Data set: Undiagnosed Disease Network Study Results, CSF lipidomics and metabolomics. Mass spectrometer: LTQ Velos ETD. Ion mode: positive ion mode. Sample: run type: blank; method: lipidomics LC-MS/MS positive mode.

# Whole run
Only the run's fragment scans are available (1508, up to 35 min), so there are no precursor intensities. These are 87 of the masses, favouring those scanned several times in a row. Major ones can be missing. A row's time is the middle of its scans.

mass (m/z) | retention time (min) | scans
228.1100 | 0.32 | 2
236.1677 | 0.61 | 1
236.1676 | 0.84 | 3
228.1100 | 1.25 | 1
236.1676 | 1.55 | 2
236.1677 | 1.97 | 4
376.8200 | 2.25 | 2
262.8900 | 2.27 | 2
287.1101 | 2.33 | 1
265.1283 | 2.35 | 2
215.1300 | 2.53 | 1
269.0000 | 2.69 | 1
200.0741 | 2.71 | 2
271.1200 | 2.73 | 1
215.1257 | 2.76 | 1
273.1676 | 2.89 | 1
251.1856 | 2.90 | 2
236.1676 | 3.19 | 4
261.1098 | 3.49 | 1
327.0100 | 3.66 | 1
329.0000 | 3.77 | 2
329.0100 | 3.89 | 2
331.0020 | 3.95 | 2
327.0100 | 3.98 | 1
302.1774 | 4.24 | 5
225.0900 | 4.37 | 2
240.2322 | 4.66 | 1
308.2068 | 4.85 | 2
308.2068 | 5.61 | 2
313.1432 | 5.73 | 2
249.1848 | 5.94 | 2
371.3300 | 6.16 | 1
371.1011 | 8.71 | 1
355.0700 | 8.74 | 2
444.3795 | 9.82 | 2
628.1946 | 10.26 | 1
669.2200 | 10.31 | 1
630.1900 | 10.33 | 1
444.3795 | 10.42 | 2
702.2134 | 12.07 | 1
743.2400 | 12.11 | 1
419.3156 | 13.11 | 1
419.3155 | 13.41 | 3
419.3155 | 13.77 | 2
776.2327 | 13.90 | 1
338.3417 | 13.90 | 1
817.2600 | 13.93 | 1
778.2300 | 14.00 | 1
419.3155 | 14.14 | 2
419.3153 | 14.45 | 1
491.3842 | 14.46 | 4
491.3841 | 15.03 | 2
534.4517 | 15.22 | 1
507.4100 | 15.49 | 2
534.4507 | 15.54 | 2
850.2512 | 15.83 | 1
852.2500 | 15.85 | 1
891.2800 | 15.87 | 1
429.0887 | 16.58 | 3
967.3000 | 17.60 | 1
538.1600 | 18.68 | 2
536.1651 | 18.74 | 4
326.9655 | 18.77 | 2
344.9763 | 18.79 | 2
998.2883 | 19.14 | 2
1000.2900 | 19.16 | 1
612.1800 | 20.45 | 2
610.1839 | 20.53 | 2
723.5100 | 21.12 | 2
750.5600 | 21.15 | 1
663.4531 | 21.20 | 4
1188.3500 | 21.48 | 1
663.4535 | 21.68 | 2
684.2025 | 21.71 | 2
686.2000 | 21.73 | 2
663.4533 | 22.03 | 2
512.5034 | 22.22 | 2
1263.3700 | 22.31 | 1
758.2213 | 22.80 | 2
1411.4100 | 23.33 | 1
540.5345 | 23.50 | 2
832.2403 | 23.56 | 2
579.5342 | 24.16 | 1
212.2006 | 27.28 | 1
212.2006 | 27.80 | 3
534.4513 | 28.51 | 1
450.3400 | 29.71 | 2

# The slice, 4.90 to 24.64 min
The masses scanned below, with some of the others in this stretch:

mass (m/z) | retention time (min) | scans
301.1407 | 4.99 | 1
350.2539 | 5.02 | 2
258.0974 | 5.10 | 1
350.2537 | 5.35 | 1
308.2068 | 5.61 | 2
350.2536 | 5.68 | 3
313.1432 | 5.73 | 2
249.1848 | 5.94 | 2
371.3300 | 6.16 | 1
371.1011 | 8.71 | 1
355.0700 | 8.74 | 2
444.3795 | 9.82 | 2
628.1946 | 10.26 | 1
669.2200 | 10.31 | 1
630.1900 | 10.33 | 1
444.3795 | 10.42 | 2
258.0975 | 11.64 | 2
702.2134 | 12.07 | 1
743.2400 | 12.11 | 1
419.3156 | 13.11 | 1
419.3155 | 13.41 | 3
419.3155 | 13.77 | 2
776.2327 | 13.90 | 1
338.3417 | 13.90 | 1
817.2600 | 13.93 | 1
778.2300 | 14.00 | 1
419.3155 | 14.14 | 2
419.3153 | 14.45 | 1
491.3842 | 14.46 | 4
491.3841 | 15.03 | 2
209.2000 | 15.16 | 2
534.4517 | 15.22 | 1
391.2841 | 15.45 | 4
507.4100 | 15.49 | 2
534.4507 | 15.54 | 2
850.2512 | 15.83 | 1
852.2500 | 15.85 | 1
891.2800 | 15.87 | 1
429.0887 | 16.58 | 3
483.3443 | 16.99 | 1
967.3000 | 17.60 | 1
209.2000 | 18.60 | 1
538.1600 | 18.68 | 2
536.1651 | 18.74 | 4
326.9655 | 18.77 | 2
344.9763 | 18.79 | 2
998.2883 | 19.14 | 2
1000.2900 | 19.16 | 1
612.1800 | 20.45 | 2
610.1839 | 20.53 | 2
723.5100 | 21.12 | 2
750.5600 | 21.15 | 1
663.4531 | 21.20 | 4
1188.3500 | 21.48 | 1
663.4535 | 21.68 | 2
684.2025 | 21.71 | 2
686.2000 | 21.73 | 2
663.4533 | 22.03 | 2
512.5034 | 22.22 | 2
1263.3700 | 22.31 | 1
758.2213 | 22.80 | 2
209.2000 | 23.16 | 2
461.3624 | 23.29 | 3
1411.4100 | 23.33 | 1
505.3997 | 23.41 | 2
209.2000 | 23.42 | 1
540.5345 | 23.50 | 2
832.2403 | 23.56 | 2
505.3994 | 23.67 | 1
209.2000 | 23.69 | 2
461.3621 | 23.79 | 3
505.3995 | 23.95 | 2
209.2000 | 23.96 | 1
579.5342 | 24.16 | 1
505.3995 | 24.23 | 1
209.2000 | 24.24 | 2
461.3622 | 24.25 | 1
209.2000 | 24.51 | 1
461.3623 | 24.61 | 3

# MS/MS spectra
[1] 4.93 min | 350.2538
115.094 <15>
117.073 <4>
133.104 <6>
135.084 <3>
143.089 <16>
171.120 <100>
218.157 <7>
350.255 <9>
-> Formula candidates: C21H36NOS+, score 0.26.

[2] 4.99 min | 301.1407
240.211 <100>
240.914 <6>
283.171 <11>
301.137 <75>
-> Ion formula C16H22NaO4+; adduct and structure open. This ion alone may not settle the call.

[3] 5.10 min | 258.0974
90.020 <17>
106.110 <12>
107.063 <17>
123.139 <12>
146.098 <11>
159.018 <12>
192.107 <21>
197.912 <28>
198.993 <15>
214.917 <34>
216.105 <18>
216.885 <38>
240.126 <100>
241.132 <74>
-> Small ions: 146.098 C10H12N+.

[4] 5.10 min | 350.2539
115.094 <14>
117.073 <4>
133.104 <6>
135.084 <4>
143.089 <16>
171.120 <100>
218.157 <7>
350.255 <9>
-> Formula candidates: C21H36NOS+, score 0.31.

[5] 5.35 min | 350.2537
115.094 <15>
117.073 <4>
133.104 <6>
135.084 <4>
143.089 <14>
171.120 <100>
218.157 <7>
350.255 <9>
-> Formula candidates: C21H36NOS+, score 0.37.

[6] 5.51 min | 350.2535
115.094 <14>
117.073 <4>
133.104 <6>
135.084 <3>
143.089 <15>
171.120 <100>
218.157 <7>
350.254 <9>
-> Formula candidates: C21H36NOS+, score 0.33.

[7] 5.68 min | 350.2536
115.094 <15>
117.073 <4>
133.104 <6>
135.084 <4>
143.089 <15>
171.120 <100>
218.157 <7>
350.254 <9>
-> Formula candidates: C21H36NOS+, score 0.34.

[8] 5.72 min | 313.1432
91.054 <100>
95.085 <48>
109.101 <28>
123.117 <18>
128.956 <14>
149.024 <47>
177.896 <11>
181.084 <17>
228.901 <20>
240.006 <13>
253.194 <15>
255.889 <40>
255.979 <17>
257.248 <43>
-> Likely Benzyl butyl phthalate, CCCCOC(=O)c1ccccc1C(=O)OCc1ccccc1 or a close isomer (C19H20O4, [M+H]+). Confidence 0.72. Likely class: Benzene and substituted derivatives.
Candidates for C19H20O4 [M+H]+, with the chance of each:
- 0.49 Benzyl butyl phthalate, CCCCOC(=O)c1ccccc1C(=O)OCc1ccccc1
- 0.51 not listed
Peaks:
- 91.054 C7H7+
- 95.085 C7H11+
- 109.101 C8H13+
- 123.117 C9H15+
- 149.024 C8H5O3+
- 181.084 C10H13O3+

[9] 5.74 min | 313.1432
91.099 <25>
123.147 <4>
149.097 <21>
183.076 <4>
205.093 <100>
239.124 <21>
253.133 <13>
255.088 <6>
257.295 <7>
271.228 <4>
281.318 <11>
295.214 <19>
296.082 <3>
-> Best ion formula, uncertain: C19H21O4+. A better scan would help confirm this. Some main peaks are unassigned, so the spectrum may be mixed.

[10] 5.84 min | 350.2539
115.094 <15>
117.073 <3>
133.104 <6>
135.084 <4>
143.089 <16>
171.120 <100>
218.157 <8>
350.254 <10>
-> Formula candidates: C21H36NOS+, score 0.31.

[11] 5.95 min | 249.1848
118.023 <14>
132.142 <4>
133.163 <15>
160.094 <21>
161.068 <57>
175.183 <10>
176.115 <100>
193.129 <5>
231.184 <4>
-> Ion formula C16H25O2+; adduct and structure open. A better scan would help confirm this. Some main peaks are unassigned, so the spectrum may be mixed.

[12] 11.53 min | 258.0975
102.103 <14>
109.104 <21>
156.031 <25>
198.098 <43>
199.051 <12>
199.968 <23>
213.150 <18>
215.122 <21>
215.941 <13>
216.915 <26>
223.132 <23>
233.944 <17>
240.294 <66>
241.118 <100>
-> Small ions: 102.103 C4H12N3+.

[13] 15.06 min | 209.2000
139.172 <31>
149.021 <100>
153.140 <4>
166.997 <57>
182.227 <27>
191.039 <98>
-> Likely siloxane background ion. A better scan would help confirm this. Confidence 0.93.

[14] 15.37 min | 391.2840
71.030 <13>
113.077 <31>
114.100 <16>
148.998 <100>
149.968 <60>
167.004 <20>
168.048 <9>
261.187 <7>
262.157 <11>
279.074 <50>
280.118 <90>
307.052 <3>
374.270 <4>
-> Best ion formula, uncertain: C24H39O4+. A better scan would help confirm this. Some main peaks are unassigned, so the spectrum may be mixed.

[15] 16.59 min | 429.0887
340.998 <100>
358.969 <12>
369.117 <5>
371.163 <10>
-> Likely siloxane background ion. A better scan would help confirm this. Confidence 0.93.

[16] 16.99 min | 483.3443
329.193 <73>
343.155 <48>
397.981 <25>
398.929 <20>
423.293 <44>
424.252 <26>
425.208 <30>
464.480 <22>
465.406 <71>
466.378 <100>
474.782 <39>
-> Ion formula C29H48NaO4+; adduct and structure open. This ion alone may not settle the call.

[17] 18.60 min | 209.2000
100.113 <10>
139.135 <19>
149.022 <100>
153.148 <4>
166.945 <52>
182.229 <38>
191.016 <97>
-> Best ion formula, uncertain: C13H25N2+. A better scan would help confirm this. Some main peaks are unassigned, so the spectrum may be mixed.

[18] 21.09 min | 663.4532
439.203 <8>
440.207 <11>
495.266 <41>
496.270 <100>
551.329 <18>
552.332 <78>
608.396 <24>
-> Level 3: C42H63O4P | [M+H]+ | Tris(2,4-di-tert-butylphenyl)phosphate or isomer | CC(C)(C)c1ccc(OP(=O)(Oc2ccc(C(C)(C)C)cc2C(C)(C)C)Oc2ccc(C(C)(C)C)cc2C(C)(C)C)c(C(C)(C)C)c1.
Peaks:
- 439.203 C26H32O4P+
- 495.266 C30H40O4P+
- 551.329 C34H48O4P+

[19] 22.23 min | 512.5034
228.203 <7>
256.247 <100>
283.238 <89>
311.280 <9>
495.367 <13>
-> Ion formula C32H66NO3+; adduct and structure open. A better scan would help confirm this.

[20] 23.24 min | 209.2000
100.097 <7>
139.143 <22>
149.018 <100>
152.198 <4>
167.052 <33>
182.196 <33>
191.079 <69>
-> Best ion formula, uncertain: C13H25N2+. A better scan would help confirm this. Some main peaks are unassigned, so the spectrum may be mixed.

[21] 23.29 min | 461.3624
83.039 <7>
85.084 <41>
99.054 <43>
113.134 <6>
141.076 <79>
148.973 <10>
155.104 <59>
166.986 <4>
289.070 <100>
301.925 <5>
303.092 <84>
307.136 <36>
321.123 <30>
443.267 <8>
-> Ion formula C29H49O4+; adduct and structure open. A better scan would help confirm this. Some main peaks are unassigned, so the spectrum may be mixed.

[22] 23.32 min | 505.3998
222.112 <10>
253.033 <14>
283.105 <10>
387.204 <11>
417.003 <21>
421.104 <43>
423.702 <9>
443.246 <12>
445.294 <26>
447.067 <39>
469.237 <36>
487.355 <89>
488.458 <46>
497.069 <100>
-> Best ion formula, uncertain: C30H53N2O4+. A better scan would help confirm this. Some main peaks are unassigned, so the spectrum may be mixed.

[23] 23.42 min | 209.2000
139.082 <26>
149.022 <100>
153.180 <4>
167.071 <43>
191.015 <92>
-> Ion formula C13H25N2+; adduct and structure open. A better scan would help confirm this. Some main peaks are unassigned, so the spectrum may be mixed.

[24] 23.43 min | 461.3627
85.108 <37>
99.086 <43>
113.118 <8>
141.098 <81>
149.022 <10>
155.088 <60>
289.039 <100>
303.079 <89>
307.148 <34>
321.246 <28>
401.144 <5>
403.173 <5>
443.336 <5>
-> Ion formula C29H49O4+; adduct and structure open. A better scan would help confirm this. Some main peaks are unassigned, so the spectrum may be mixed.

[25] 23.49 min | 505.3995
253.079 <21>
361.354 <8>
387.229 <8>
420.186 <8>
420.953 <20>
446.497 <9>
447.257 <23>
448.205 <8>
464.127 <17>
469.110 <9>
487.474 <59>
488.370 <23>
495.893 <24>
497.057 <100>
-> Best ion formula, uncertain: C30H53N2O4+. A better scan would help confirm this.

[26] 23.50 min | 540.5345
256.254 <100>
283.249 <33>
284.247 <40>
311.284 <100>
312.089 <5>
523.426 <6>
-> Ion formula C34H70NO3+; adduct and structure open. A better scan would help confirm this.

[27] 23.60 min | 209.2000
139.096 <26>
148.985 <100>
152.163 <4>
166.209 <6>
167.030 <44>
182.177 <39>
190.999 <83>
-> Best ion formula, uncertain: C13H25N2+. A better scan would help confirm this. Some main peaks are unassigned, so the spectrum may be mixed.

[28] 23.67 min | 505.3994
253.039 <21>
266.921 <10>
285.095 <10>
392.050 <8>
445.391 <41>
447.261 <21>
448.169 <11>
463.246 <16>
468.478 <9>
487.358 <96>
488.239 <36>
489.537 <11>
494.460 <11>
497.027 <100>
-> Best ion formula, uncertain: C30H53N2O4+. A better scan would help confirm this.

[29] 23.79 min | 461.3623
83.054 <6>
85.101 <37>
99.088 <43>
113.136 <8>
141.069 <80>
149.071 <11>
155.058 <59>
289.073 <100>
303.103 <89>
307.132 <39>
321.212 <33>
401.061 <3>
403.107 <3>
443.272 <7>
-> Ion formula C29H49O4+; adduct and structure open. A better scan would help confirm this. Some main peaks are unassigned, so the spectrum may be mixed.

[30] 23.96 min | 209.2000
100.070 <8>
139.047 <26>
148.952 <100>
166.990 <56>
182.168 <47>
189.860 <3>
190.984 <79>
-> Best ion formula, uncertain: C13H25N2+. A better scan would help confirm this. Some main peaks are unassigned, so the spectrum may be mixed.

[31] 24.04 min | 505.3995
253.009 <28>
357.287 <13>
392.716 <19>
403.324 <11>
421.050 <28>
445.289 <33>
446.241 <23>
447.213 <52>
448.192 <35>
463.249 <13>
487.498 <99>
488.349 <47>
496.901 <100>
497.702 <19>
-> Best ion formula, uncertain: C30H53N2O4+. A better scan would help confirm this.

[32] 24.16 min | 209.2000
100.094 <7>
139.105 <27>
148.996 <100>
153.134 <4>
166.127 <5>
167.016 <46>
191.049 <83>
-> Ion formula C13H25N2+; adduct and structure open. A better scan would help confirm this. Some main peaks are unassigned, so the spectrum may be mixed.

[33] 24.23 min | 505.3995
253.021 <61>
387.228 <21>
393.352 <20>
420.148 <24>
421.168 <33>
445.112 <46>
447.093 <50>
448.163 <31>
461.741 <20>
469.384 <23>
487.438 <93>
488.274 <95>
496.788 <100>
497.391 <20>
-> Best ion formula, uncertain: C30H53N2O4+. A better scan would help confirm this. Some main peaks are unassigned, so the spectrum may be mixed.

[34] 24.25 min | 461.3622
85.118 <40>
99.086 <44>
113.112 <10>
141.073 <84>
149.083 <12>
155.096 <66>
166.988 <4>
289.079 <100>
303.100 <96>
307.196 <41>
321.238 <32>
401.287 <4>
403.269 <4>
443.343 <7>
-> Ion formula C29H49O4+; adduct and structure open. A better scan would help confirm this. Some main peaks are unassigned, so the spectrum may be mixed.

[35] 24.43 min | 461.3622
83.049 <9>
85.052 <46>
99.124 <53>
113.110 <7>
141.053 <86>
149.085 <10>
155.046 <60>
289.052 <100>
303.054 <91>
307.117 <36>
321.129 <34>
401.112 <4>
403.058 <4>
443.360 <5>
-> Ion formula C29H49O4+; adduct and structure open. A better scan would help confirm this. Some main peaks are unassigned, so the spectrum may be mixed.

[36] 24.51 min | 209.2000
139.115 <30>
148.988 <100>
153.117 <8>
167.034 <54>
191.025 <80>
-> Best ion formula, uncertain: C13H25N2+. A better scan would help confirm this. Some main peaks are unassigned, so the spectrum may be mixed.

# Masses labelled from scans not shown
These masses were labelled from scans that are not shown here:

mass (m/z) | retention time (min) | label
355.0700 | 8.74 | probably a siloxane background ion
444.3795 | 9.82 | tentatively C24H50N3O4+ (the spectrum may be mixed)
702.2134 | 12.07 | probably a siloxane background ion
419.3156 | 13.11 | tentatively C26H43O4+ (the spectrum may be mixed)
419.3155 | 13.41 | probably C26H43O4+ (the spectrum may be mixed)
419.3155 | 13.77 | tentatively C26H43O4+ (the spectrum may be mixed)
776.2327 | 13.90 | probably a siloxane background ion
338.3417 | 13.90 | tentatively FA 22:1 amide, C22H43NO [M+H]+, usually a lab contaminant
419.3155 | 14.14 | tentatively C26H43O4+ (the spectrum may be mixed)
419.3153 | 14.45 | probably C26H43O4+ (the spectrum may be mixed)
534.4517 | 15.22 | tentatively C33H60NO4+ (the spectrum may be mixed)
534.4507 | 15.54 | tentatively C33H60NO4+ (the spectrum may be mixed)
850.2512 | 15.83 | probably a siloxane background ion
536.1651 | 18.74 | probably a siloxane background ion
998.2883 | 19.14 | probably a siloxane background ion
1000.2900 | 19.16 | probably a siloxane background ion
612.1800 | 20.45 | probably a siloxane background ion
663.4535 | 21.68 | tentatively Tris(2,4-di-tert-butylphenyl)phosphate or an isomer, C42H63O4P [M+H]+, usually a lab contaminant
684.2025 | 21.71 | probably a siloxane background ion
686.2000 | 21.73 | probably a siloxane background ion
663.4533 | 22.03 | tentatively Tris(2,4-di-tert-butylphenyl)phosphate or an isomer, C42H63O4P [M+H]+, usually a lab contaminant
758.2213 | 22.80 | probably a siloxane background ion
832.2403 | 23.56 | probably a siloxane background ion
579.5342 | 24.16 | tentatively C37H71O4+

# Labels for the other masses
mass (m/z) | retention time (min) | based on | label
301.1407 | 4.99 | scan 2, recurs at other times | probably C16H22NaO4+ (perhaps background, or a peak's tail)
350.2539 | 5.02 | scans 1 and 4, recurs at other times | unknown (perhaps background, or a peak's tail)
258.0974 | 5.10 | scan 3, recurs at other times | unknown (perhaps background, or a peak's tail)
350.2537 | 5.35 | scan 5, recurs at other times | unknown (perhaps background, or a peak's tail)
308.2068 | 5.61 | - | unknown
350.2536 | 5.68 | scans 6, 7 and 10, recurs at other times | unknown (perhaps background, or a peak's tail)
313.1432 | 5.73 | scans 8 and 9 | likely Benzyl butyl phthalate or an isomer, C19H20O4 [M+H]+, usually a lab contaminant
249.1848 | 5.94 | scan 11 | probably C16H25O2+ (the spectrum may be mixed)
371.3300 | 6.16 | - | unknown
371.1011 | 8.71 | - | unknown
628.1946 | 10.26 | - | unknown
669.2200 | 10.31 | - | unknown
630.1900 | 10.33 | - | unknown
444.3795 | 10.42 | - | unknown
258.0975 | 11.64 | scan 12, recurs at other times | unknown (perhaps background, or a peak's tail)
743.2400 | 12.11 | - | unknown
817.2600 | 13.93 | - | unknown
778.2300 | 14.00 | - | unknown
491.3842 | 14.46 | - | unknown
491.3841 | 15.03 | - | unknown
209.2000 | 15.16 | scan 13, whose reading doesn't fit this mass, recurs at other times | unknown (perhaps background, or a peak's tail)
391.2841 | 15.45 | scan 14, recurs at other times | tentatively C24H39O4+ (the spectrum may be mixed) (perhaps background, or a peak's tail)
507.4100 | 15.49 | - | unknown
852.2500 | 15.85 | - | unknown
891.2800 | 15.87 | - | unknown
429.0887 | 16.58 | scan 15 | probably a siloxane background ion
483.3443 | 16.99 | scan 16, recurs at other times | probably C29H48NaO4+ (perhaps background, or a peak's tail)
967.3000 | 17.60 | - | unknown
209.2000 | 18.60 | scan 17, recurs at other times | tentatively C13H25N2+ (the spectrum may be mixed) (perhaps background, or a peak's tail)
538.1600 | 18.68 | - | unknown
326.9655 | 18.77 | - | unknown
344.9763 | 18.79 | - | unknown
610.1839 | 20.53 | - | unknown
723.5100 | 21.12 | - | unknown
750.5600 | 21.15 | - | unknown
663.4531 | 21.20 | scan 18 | tentatively Tris(2,4-di-tert-butylphenyl)phosphate or an isomer, C42H63O4P [M+H]+, usually a lab contaminant
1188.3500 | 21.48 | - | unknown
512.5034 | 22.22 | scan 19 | probably C32H66NO3+
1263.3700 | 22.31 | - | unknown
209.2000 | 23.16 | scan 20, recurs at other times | tentatively C13H25N2+ (the spectrum may be mixed) (perhaps background, or a peak's tail)
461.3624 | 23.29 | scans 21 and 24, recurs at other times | probably C29H49O4+ (the spectrum may be mixed) (perhaps background, or a peak's tail)
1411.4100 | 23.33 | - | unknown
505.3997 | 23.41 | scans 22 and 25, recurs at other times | tentatively C30H53N2O4+ (the spectrum may be mixed) (perhaps background, or a peak's tail)
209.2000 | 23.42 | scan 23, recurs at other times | probably C13H25N2+ (the spectrum may be mixed) (perhaps background, or a peak's tail)
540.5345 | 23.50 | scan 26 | probably C34H70NO3+
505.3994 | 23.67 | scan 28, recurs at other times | tentatively C30H53N2O4+ (perhaps background, or a peak's tail)
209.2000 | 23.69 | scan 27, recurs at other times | tentatively C13H25N2+ (the spectrum may be mixed) (perhaps background, or a peak's tail)
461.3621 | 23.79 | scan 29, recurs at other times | probably C29H49O4+ (the spectrum may be mixed) (perhaps background, or a peak's tail)
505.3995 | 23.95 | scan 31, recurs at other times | tentatively C30H53N2O4+ (perhaps background, or a peak's tail)
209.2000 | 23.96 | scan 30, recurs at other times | tentatively C13H25N2+ (the spectrum may be mixed) (perhaps background, or a peak's tail)
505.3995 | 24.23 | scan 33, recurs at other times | tentatively C30H53N2O4+ (the spectrum may be mixed) (perhaps background, or a peak's tail)
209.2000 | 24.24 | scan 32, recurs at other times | probably C13H25N2+ (the spectrum may be mixed) (perhaps background, or a peak's tail)
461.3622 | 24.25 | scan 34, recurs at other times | probably C29H49O4+ (the spectrum may be mixed) (perhaps background, or a peak's tail)
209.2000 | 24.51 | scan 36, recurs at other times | tentatively C13H25N2+ (the spectrum may be mixed) (perhaps background, or a peak's tail)
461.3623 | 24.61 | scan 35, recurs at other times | probably C29H49O4+ (the spectrum may be mixed) (perhaps background, or a peak's tail)